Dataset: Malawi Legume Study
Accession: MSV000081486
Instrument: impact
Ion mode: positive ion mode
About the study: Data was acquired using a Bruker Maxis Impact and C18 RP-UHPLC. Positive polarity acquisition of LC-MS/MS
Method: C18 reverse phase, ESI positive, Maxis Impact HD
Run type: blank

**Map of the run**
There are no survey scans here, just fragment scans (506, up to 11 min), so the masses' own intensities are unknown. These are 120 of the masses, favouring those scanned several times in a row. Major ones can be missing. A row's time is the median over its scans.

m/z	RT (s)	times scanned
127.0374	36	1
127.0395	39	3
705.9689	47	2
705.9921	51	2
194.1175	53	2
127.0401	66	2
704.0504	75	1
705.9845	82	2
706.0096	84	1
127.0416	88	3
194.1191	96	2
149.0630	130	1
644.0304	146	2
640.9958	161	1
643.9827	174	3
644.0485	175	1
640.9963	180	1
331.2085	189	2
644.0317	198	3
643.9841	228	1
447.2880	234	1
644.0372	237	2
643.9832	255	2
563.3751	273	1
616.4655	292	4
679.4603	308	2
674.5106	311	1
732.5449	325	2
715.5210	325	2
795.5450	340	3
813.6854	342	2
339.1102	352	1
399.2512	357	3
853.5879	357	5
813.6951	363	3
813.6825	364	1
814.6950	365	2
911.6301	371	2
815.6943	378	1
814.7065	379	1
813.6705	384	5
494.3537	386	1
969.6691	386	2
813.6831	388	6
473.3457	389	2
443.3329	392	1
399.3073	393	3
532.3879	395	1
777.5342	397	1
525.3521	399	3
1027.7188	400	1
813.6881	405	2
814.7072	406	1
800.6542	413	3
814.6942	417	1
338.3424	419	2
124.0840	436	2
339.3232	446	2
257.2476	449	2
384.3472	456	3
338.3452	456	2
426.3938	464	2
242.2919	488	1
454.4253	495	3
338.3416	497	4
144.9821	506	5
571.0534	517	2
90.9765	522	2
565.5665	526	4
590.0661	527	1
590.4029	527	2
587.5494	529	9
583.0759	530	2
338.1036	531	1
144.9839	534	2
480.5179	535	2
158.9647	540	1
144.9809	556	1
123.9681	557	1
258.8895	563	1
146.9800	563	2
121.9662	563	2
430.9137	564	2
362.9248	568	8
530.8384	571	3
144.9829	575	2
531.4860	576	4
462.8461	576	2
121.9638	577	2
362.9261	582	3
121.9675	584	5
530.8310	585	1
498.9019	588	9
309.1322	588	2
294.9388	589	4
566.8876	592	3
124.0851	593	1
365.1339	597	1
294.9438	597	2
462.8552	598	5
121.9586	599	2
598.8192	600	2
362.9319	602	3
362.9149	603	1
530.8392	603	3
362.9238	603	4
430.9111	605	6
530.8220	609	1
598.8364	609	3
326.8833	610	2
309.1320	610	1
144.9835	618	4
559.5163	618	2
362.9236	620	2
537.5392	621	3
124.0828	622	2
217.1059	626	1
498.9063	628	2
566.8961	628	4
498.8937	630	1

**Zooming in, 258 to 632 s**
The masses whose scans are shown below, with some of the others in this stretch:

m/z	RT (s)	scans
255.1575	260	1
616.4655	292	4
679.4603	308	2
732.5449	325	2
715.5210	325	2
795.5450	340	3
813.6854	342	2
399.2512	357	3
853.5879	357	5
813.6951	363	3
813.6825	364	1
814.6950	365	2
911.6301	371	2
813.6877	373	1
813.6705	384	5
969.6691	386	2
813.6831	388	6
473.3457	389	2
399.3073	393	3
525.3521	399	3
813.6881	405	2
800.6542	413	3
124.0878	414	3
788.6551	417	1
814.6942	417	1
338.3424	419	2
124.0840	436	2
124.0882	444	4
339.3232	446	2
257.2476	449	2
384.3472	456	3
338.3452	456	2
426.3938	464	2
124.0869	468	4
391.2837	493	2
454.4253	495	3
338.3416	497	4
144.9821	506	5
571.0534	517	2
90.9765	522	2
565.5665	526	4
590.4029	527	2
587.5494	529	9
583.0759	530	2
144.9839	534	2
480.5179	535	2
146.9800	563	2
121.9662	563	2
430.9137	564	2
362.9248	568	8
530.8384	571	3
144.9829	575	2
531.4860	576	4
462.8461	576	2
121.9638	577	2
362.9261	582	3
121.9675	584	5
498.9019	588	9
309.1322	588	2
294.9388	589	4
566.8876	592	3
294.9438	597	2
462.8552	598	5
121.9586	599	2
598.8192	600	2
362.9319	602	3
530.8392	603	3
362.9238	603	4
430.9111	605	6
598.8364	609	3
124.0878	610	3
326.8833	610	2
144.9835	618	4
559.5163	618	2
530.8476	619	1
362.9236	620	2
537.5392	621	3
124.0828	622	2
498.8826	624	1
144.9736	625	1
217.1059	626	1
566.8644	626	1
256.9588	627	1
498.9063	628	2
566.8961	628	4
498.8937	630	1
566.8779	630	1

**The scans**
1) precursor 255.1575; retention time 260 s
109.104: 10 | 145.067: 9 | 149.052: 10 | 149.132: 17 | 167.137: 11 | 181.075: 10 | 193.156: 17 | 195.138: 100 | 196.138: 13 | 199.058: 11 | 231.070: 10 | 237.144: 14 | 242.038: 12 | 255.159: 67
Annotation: Ion formula C12H24NaO4+; adduct and structure open.
Fragment ions: 149.132 C11H17+ | 193.156 C11H22NaO+ (loss of CH2O3) | 195.138 C12H19O2+ | 255.159 precursor

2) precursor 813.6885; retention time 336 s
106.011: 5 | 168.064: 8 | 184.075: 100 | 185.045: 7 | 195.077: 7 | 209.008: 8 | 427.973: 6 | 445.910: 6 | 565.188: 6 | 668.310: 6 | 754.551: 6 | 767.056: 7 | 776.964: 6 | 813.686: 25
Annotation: SM 42:2;O2, C47H93N2O6P, [M+H]+; sphingomyelin by its class-specific fragments.

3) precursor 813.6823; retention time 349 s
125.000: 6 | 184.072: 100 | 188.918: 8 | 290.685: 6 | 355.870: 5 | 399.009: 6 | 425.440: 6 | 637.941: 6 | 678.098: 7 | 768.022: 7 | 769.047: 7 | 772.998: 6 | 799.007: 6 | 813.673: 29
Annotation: Level 3: SM 42:2;O2 | C47H93N2O6P | [M+H]+. Only the total of carbons and double bonds is known.
Fragment ions: 125.000 C2H6O4P+ | 184.072 C5H15NO4P+

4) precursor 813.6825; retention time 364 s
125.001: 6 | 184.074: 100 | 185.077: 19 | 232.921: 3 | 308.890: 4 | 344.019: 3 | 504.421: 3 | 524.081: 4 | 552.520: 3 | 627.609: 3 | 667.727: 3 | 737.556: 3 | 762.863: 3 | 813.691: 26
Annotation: Fragments are those of a sphingomyelin. Mass fits SM 42:2;O2, C47H93N2O6P, as [M+H]+.
Fragment ions: 125.001 C2H6O4P+ | 184.074 C5H15NO4P+ | 813.691 precursor

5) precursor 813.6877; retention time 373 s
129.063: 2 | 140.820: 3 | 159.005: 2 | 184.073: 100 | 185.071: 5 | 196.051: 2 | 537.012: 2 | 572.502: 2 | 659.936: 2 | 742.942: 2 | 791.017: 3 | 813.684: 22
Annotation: sphingomyelin; SM 42:2;O2; C47H93N2O6P; [M+H]+. Sum composition; the individual chains are not resolved.
Fragment ions: 184.073 C5H15NO4P+ | 813.684 precursor

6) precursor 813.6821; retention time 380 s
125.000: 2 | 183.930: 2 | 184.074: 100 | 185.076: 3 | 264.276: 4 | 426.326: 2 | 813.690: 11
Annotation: Level 3: SM 42:2;O2 | C47H93N2O6P | [M+H]+. Only the total of carbons and double bonds is known.
Fragment ions: 184.074 C5H15NO4P+ | 813.690 precursor

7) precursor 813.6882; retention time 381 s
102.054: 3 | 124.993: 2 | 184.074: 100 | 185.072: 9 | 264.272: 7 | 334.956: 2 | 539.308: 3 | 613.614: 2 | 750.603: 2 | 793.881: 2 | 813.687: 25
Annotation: SM 42:2;O2, C47H93N2O6P, [M+H]+; sphingomyelin by its class-specific fragments. Only the total of carbons and double bonds is known.
Fragment ions: 184.074 C5H15NO4P+ | 813.687 precursor

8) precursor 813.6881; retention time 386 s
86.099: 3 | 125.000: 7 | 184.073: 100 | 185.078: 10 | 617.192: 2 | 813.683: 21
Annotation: Lipid: SM 42:2;O2 (C47H93N2O6P, [M+H]+). Sum composition; the individual chains are not resolved.
Fragment ions: 125.000 C2H6O4P+ | 184.073 C5H15NO4P+ | 813.683 precursor

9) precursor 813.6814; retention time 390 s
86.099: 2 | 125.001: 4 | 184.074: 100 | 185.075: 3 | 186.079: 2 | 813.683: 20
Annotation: [M+H]+ of SM 42:2;O2, C47H93N2O6P (rule-based lipid annotation).
Fragment ions: 184.074 C5H15NO4P+ | 813.683 precursor

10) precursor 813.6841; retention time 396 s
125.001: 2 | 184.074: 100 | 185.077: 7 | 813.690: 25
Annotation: SM 42:2;O2, C47H93N2O6P, [M+H]+; sphingomyelin by its class-specific fragments.
Fragment ions: 184.074 C5H15NO4P+ | 813.690 precursor

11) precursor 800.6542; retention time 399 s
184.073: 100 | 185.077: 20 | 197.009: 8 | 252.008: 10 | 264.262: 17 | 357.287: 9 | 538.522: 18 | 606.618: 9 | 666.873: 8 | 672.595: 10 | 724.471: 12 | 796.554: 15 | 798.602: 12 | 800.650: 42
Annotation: Level 3: PC O-38:2 | C46H90NO7P | [M+H]+. Sum composition; the individual chains are not resolved.
Fragment ions: 184.073 C5H15NO4P+ | 538.522 C34H68NO3+ | 606.618 C40H80NO2+ | 672.595 C43H78NO4+ | 800.650 precursor

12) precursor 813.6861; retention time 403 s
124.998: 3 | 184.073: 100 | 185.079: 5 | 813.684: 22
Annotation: [M+H]+ of SM 42:2;O2, C47H93N2O6P (rule-based lipid annotation).
Fragment ions: 184.073 C5H15NO4P+ | 813.684 precursor

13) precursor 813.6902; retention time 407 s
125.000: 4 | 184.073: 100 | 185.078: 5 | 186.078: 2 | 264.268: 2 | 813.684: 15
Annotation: Likely formula C47H93N2O6P ([M+H]+, ion C47H94N2O6P+).
Fragment ions: 125.000 C2H6O4P+ | 184.073 C5H15NO4P+ | 813.684 precursor

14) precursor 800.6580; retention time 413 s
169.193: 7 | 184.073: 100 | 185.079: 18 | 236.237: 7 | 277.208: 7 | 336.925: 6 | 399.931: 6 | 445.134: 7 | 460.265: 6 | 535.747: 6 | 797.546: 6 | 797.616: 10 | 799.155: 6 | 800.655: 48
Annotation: [M+H]+ of PC O-38:2, C46H90NO7P (rule-based lipid annotation).
Fragment ions: 184.073 C5H15NO4P+ | 236.237 C16H30N+ | 800.655 precursor

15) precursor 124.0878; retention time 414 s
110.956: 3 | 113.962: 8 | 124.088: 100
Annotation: Best ion formula, uncertain: C6H10N3+. This scan alone may not settle the call.

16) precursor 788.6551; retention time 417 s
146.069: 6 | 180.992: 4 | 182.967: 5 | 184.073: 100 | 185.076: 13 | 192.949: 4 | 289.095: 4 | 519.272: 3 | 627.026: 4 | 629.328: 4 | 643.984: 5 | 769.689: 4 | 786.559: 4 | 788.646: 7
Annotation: Level 3: PC O-37:1 | C45H90NO7P | [M+H]+. Only the total of carbons and double bonds is known.
Fragment ions: 184.073 C5H15NO4P+ | 788.646 precursor

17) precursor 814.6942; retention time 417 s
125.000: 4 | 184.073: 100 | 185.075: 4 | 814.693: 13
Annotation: A weak lead: SM 42:2;O2, C47H93N2O6P, [M+H]+. The selected precursor is its M+1 isotope peak.

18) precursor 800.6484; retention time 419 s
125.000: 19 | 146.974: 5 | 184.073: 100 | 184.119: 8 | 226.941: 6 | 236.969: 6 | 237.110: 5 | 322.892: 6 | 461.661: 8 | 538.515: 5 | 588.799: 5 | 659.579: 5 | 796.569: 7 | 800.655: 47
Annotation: A weak lead: PC O-38:2, C46H90NO7P, [M+H]+.
Fragment ions: 125.000 C2H6O4P+ | 184.073 C5H15NO4P+ | 800.655 precursor

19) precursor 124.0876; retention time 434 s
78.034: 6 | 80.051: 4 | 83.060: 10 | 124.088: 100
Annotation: Ion formula C6H10N3+; adduct and structure open.
Fragment ions: 78.034 C5H4N+ (loss of CH6N2) | 80.051 C5H6N+ (loss of CH4N2) | 83.060 C4H7N2+ (loss of C2H3N) | 124.088 precursor

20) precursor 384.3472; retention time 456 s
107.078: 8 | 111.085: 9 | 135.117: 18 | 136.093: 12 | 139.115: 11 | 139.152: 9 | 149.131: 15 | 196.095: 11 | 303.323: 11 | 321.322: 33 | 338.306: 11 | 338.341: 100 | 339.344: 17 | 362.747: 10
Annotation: Ion formula C23H46NO3+; adduct and structure open.
Fragment ions: 135.117 C10H15+ | 338.306 C21H40NO2+ (loss of C2H6O) | 338.341 C22H44NO+ (loss of CH2O2)

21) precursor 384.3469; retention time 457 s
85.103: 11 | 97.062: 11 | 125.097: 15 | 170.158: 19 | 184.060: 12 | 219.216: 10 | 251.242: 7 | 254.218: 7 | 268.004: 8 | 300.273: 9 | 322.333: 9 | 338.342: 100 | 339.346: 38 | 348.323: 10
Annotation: Ion formula C23H46NO3+; adduct and structure open.
Fragment ions: 125.097 C8H13O+ | 338.342 C22H44NO+ (loss of CH2O2)

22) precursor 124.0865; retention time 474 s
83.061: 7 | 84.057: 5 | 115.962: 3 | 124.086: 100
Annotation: Ion formula C6H10N3+; adduct and structure open.
Fragment ions: 83.061 C4H7N2+ (loss of C2H3N) | 84.057 C3H6N3+ (loss of C3H4) | 124.086 precursor

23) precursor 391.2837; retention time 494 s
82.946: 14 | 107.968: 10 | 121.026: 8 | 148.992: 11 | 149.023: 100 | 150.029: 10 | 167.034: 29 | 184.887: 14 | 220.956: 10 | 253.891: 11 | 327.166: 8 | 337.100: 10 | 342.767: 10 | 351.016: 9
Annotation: Likely formula C24H38O4 ([M+H]+, ion C24H39O4+). Class: Benzene and substituted derivatives.
Fragment ions: 149.023 C8H5O3+ | 167.034 C8H7O4+

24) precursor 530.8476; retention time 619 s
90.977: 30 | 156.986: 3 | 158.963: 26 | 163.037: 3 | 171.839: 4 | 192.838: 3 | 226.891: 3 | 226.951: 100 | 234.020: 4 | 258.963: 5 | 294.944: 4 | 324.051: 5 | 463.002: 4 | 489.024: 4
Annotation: Reads as inorganic or metal-containing ion.

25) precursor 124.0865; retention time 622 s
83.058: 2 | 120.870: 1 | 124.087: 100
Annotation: Ion formula C6H10N3+; adduct and structure open. This scan alone may not settle the call.

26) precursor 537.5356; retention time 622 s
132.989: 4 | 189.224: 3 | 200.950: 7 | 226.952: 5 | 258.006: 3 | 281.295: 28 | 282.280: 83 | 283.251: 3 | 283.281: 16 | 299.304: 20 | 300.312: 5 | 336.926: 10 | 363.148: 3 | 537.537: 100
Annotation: Likely formula C34H68N2O2 ([M+H]+, ion C34H69N2O2+). This scan alone may not settle the call.
Structure candidates for C34H68N2O2 [M+H]+, most likely first: N-[2-(hexadecanoylamino)ethyl]hexadecanamide, CCCCCCCCCCCCCCCC(=O)NCCNC(=O)CCCCCCCCCCCCCCC: 0.17 | 2-hexyl-N-[2-(2-hexyldecanoylamino)ethyl]decanamide, CCCCCCCCC(CCCCCC)C(=O)NCCNC(=O)C(CCCCCC)CCCCCCCC: 0.03 | other: 0.80
Fragment ions: 281.295 C18H37N2+ | 282.280 C18H36NO+ | 299.304 C18H39N2O+ | 537.537 precursor

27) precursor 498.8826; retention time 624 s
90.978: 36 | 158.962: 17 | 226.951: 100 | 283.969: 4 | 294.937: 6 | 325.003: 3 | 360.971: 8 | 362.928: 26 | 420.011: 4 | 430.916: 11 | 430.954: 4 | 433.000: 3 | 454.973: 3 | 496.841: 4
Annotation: Reads as inorganic or metal-containing ion.

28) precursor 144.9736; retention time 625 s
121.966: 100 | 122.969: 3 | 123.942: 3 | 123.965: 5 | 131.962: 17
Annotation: Reads as inorganic or metal-containing ion.

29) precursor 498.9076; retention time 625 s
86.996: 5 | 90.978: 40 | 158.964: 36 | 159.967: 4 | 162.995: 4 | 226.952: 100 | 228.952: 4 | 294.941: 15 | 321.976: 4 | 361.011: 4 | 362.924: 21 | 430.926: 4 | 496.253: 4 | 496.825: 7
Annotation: Reads as inorganic or metal-containing ion.

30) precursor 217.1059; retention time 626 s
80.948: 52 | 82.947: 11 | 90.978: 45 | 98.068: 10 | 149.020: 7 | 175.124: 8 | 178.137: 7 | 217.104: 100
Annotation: Reads as inorganic or metal-containing ion.

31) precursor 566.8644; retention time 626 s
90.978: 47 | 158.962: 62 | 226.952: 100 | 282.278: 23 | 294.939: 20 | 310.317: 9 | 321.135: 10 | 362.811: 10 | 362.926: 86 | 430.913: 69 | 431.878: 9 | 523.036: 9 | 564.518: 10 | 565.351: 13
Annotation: Reads as inorganic or metal-containing ion. This scan alone may not settle the call.

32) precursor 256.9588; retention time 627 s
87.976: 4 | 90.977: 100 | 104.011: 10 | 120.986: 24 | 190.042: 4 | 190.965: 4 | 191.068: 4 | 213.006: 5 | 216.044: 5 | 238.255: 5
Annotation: Best ion formula, uncertain: C6H7N2NaO2PS2+.

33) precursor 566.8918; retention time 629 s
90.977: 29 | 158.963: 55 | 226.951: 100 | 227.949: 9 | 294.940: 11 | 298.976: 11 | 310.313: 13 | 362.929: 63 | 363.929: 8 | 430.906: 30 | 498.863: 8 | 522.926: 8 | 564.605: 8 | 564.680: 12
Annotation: Reads as salt cluster ion. This scan alone may not settle the call.

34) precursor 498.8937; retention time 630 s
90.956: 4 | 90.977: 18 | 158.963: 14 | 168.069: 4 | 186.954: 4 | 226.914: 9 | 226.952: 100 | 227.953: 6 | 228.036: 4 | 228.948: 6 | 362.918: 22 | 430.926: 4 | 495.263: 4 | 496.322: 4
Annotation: Reads as inorganic or metal-containing ion.

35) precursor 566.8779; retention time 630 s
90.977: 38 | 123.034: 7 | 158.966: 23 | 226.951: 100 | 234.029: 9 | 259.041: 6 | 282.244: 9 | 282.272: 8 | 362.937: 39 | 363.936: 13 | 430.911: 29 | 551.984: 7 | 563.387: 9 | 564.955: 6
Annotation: Reads as inorganic or metal-containing ion. This scan alone may not settle the call.

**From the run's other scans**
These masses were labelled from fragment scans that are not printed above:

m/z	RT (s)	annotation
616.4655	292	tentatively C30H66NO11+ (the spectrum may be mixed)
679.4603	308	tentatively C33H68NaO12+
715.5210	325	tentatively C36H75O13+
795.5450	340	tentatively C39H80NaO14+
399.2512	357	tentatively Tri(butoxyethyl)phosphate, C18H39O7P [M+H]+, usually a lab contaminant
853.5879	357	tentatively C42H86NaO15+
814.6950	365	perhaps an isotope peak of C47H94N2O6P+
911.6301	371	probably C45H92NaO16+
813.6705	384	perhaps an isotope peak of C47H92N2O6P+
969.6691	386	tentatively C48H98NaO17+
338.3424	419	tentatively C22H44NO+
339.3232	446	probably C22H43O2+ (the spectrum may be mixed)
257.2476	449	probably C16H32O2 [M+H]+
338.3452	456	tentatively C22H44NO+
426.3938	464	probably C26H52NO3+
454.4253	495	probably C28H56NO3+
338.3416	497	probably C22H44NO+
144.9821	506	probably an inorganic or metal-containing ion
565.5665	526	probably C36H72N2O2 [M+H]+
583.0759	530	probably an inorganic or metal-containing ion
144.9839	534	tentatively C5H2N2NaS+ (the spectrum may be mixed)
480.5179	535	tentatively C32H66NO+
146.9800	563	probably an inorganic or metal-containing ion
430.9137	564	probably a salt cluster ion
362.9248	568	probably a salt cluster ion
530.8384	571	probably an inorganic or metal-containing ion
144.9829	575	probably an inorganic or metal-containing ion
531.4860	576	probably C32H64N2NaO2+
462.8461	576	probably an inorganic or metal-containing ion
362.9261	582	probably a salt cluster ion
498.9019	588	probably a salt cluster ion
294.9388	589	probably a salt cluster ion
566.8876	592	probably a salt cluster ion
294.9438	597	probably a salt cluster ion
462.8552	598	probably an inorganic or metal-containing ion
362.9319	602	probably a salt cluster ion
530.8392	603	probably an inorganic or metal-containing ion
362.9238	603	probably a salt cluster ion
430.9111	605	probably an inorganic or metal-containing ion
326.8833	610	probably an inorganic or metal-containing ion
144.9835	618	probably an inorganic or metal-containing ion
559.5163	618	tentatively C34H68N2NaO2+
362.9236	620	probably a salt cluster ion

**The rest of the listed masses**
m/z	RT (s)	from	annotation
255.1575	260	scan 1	C12H24NaO4+
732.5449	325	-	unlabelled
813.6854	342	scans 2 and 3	SM 42:2;O2, C47H93N2O6P [M+H]+
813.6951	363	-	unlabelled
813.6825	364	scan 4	SM 42:2;O2, C47H93N2O6P [M+H]+
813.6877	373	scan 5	SM 42:2;O2, C47H93N2O6P [M+H]+
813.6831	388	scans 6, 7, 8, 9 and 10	SM 42:2;O2, C47H93N2O6P [M+H]+
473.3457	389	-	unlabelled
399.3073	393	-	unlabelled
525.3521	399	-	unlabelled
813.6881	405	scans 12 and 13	SM 42:2;O2, C47H93N2O6P [M+H]+
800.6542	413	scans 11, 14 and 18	PC O-38:2, C46H90NO7P [M+H]+
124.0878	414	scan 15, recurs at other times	tentatively C6H10N3+ (perhaps background, or a peak's tail)
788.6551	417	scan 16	PC O-37:1, C45H90NO7P [M+H]+
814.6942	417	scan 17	perhaps an isotope peak of C47H94N2O6P+
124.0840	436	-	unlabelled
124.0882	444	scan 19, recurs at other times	C6H10N3+ (perhaps background, or a peak's tail)
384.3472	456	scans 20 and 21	C23H46NO3+
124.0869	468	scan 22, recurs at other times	C6H10N3+ (perhaps background, or a peak's tail)
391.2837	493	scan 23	probably C24H38O4 [M+H]+
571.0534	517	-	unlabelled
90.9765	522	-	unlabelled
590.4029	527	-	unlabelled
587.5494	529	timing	probably [M+Na]+ of the molecule that gives 565.5665 (C36H72N2O2)
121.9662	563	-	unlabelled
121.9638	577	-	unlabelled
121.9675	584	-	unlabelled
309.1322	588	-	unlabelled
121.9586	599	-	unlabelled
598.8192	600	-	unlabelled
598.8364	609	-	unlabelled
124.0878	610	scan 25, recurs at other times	probably C6H10N3+ (perhaps background, or a peak's tail)
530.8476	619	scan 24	probably an inorganic or metal-containing ion
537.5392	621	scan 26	probably C34H68N2O2 [M+H]+
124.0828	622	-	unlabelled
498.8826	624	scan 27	probably an inorganic or metal-containing ion
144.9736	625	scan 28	probably an inorganic or metal-containing ion
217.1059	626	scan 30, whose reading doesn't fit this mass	unlabelled
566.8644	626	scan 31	probably an inorganic or metal-containing ion
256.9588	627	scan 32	tentatively C6H7N2NaO2PS2+
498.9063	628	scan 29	probably an inorganic or metal-containing ion
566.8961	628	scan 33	probably a salt cluster ion
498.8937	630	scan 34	probably an inorganic or metal-containing ion
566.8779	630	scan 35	probably an inorganic or metal-containing ion

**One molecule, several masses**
- At 526 s, 2 masses probably come from one molecule, C36H72N2O2: 565.5665 [M+H]+ and 587.5494 [M+Na]+.